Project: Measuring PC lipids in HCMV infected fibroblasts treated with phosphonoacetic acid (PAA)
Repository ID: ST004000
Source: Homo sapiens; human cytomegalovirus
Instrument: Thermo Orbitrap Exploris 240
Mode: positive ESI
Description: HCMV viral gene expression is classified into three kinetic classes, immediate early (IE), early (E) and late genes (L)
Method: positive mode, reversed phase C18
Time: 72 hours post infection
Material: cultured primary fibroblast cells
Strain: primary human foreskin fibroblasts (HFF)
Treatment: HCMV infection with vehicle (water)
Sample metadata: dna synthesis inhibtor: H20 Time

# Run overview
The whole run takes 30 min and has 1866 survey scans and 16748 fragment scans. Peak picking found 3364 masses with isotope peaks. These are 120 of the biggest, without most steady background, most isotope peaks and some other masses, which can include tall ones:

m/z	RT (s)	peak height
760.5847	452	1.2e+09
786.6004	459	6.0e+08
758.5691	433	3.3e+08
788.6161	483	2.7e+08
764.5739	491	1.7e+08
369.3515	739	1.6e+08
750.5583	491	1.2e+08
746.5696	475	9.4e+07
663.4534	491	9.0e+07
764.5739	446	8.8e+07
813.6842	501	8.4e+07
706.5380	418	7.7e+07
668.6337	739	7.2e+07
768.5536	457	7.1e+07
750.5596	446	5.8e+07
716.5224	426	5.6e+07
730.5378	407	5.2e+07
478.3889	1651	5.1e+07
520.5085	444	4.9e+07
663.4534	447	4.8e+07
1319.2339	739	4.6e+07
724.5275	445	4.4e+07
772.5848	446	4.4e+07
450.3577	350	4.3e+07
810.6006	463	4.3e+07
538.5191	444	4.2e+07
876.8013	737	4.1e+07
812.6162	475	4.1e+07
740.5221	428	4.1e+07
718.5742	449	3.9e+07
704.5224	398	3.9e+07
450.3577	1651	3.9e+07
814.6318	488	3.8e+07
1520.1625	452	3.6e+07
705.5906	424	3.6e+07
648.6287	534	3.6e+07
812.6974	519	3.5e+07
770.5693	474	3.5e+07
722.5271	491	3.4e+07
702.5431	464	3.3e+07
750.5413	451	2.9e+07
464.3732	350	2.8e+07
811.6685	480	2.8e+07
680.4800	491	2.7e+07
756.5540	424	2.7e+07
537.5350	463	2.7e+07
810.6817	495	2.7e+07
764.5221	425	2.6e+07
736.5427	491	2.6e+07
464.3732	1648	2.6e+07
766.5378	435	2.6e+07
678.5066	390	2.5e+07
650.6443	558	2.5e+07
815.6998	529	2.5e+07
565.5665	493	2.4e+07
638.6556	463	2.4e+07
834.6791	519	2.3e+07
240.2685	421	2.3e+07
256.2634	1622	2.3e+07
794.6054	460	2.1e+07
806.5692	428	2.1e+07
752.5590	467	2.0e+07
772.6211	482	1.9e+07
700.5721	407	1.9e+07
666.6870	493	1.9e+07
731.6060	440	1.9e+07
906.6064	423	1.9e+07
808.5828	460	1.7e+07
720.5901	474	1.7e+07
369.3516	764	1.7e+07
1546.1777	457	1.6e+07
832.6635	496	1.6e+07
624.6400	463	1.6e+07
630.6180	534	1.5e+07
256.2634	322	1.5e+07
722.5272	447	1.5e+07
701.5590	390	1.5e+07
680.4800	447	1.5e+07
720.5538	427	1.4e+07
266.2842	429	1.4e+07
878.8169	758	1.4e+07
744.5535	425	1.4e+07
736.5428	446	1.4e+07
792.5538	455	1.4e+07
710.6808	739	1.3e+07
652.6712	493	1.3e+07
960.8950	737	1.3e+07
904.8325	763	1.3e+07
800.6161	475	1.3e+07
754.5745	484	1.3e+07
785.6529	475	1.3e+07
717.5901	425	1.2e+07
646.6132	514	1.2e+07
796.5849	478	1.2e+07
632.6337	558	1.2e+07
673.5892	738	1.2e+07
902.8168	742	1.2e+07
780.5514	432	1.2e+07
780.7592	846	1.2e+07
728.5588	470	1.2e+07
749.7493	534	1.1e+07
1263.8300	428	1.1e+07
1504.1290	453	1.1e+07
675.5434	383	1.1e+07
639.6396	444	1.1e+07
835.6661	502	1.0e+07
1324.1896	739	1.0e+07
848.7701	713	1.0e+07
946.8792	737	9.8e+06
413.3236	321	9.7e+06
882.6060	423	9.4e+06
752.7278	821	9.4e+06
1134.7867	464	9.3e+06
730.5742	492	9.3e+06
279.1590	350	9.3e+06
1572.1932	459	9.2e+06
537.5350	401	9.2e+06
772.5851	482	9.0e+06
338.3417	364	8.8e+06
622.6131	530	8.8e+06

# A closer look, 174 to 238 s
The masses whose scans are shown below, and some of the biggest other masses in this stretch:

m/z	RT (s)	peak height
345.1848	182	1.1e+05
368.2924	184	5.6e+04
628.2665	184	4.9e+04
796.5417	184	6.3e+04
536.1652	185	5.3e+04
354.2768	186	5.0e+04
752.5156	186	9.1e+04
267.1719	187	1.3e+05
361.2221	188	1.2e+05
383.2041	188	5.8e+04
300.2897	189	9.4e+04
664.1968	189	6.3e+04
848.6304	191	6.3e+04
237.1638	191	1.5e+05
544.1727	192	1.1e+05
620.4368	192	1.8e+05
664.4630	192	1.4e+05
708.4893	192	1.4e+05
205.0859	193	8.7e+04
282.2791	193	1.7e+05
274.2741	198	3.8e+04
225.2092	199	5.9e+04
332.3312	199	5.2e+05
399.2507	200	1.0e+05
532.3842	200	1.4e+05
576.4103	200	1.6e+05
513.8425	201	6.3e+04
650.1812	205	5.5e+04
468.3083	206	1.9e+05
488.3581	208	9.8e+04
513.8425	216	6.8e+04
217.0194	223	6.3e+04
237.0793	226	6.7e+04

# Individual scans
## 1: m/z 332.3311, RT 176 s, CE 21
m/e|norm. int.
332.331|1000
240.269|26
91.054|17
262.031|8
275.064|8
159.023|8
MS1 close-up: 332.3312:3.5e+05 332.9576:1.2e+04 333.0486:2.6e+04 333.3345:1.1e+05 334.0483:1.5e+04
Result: [M]+ of C23H42N; probably Benzyl-dimethyl-tetradecylammonium, CCCCCCCCCCCCCC[N+](C)(C)Cc1ccccc1 or a near isomer. Likely class: Benzene and substituted derivatives.
Possible structures (probability):
  Benzyl-dimethyl-tetradecylammonium, CCCCCCCCCCCCCC[N+](C)(C)Cc1ccccc1 as [M]+: 48%
  N-benzyl-14-methylpentadecan-1-amine, CC(C)CCCCCCCCCCCCCNCc1ccccc1 as [M+H]+: 8%
  N-benzylhexadecan-1-amine, CCCCCCCCCCCCCCCCNCc1ccccc1 as [M+H]+: 6%
  other: 38%
Annotated peaks:
  91.054 = C7H7+
  240.269 = C16H34N+ (loss of C7H8)
  332.331 = C23H42N+ (precursor)

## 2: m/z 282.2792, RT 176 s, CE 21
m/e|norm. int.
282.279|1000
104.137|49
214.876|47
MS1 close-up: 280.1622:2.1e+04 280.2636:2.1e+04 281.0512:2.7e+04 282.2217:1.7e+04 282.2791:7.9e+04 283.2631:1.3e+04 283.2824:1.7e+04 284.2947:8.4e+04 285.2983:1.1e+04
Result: Composition C18H36NO+; not identified further. A better scan would help confirm this.

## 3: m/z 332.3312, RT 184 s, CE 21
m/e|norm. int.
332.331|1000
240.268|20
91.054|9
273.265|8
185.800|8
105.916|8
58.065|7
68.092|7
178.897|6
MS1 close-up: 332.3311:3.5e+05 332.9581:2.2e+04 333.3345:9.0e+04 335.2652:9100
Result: Tentatively Benzyl-dimethyl-tetradecylammonium, CCCCCCCCCCCCCC[N+](C)(C)Cc1ccccc1 or a related isomer (C23H42N, [M]+).

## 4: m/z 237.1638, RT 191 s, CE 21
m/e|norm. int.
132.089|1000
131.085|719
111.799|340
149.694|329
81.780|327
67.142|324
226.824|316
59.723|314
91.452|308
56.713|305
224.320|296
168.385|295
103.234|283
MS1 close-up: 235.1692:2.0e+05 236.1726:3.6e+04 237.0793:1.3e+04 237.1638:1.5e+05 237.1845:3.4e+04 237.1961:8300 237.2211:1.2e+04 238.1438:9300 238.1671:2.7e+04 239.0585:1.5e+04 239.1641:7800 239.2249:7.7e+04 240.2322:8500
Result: Composition C18H21+; not identified further. A better scan would help confirm this. Much of the strong signal is not assigned to this ion.

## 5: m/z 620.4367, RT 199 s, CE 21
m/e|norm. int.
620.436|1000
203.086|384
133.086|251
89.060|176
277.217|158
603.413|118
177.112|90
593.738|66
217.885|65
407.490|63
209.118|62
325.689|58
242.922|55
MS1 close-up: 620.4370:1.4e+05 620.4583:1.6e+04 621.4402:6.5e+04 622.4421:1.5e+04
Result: Tentative composition C32H62NO10+.
Annotated peaks:
  89.060 = C4H9O2+
  133.086 = C6H13O3+
  177.112 = C8H17O4+
  203.086 = C16H11+
  209.118 = C12H17O3+
  277.217 = C18H29O2+
  620.436 = C32H62NO10+ (precursor)

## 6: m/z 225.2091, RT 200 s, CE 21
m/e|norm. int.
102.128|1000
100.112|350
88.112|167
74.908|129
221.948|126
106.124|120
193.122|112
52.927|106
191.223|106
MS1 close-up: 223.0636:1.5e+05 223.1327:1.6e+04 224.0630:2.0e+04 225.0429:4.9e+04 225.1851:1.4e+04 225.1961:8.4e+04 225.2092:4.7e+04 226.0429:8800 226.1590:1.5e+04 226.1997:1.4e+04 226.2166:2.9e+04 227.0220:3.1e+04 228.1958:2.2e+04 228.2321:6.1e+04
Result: No formula scored well. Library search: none. The spectrum may be mixed.

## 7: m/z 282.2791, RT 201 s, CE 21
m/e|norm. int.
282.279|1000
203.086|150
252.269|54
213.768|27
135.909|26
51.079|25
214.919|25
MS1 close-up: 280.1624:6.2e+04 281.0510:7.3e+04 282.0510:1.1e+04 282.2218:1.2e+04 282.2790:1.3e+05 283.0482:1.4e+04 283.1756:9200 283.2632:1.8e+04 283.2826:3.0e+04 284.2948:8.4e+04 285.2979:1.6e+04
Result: Composition C18H36NO+; not identified further. A better scan would help confirm this.

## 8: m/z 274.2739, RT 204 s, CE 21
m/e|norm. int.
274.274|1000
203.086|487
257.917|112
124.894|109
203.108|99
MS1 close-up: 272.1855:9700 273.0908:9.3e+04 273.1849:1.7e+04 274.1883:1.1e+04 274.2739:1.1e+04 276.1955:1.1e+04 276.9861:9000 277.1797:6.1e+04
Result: Tentative composition C16H36NO2+. The spectrum may be mixed.

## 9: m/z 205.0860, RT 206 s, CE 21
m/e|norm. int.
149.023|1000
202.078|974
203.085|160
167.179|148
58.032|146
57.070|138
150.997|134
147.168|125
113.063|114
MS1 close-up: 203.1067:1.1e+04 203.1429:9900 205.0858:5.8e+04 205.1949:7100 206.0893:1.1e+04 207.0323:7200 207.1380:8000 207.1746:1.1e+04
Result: Tentatively Monobutyl phthalate, CCCCOC(=O)c1ccccc1C(=O)O or a related isomer (C12H14O4, [M+H-H2O]+).

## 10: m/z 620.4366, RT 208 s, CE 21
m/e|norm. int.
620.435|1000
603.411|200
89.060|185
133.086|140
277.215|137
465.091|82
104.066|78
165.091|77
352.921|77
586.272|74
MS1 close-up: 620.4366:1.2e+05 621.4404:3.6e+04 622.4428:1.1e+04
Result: Ion C32H62NO10+, likely [M+NH4]+ of C32H58O10; structure open.
Possible structures for C32H58O10 [M+NH4]+ (probability):
  Igepal CA, CC(C)(C)CC(C)(C)c1ccc(OCCOCCOCCOCCOCCOCCOCCOCCOCCO)cc1: 34%
  CCCCCCCCc1ccc(OCCOCCOCCOCCOCCOCCOCCOCCOCCO)cc1: 13%
  other: 53%
Annotated peaks:
  89.060 = C4H9O2+
  133.086 = C6H13O3+
  165.091 = C10H13O2+
  277.215 = C18H29O2+
  603.411 = C32H59O10+ (loss of NH3)
  620.435 = C32H62NO10+ (precursor)

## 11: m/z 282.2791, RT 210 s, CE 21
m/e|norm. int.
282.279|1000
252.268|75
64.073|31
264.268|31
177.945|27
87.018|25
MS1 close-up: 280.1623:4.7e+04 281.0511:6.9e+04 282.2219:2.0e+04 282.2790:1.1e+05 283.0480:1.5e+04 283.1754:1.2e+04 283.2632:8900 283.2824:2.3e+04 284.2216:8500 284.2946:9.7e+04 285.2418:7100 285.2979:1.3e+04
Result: Composition C18H36NO+; not identified further.
Annotated peaks:
  252.268 = C17H34N+ (loss of CH2O)
  264.268 = C18H34N+ (loss of H2O)
  282.279 = C18H36NO+ (precursor)

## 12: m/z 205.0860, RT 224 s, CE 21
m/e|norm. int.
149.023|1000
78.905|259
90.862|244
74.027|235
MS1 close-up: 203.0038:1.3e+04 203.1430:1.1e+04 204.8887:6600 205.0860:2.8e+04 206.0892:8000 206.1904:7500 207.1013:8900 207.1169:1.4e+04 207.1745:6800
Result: Tentative composition C12H13O3+.
Possible structures for C12H14O4 [M+H-H2O]+ (probability):
  Monobutyl phthalate, CCCCOC(=O)c1ccccc1C(=O)O: 11%
  other: 89%
Annotated peaks:
  149.023 = C8H5O3+ (loss of C4H8)

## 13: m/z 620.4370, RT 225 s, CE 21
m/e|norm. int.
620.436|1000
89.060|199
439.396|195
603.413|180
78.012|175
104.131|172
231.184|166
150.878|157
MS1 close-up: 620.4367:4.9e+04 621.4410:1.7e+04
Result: Tentative composition C32H62NO10+. A better scan would help confirm this.

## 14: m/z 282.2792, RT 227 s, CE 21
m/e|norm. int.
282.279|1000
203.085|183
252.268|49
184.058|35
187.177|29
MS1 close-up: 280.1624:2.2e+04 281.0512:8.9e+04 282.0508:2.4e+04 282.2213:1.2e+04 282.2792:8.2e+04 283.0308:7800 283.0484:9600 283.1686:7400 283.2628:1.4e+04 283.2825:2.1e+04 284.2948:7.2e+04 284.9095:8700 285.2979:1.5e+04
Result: Tentative composition C18H36NO+.

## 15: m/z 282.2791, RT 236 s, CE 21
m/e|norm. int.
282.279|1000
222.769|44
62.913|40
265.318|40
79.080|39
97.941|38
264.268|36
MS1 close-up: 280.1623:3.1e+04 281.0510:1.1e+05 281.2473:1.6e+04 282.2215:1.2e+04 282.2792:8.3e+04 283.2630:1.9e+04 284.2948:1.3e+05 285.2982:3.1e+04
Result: Tentative composition C18H36NO+. A better scan would help confirm this.

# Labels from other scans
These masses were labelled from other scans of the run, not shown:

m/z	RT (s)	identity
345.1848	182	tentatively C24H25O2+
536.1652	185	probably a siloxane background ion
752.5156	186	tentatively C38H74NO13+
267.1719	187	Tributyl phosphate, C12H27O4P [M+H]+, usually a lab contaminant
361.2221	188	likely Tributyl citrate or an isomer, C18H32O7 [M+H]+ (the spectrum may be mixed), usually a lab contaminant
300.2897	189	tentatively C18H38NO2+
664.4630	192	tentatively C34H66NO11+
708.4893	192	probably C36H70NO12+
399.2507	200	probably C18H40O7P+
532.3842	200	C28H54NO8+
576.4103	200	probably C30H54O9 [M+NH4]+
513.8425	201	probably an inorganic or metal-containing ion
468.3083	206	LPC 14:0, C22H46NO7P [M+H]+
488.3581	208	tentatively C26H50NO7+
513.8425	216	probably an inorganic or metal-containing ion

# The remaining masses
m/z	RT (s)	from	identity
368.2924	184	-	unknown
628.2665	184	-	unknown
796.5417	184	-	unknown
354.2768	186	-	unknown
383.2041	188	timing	probably [M+Na]+ of the molecule that gives 361.2221 (likely Tributyl citrate or an isomer), usually a lab contaminant
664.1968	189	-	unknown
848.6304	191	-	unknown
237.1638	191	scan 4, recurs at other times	probably C18H21+ (the spectrum may be mixed) (perhaps background, or a peak's tail)
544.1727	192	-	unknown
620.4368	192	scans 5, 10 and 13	probably C32H58O10 [M+NH4]+
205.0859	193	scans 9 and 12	tentatively Monobutyl phthalate or an isomer, C12H14O4 [M+H-H2O]+, usually a lab contaminant
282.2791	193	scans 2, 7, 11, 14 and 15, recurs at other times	probably C18H36NO+ (perhaps background, or a peak's tail)
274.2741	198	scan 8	tentatively C16H36NO2+ (the spectrum may be mixed)
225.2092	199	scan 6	unknown
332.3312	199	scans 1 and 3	likely Benzyl-dimethyl-tetradecylammonium or an isomer, C23H42N [M]+, usually a lab contaminant
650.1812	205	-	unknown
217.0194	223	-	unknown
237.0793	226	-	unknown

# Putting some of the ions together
- At 188 s, 2 masses probably come from one molecule, likely Tributyl citrate or an isomer (C18H32O7), usually a lab contaminant: 361.2221 [M+H]+ and 383.2041 [M+Na]+.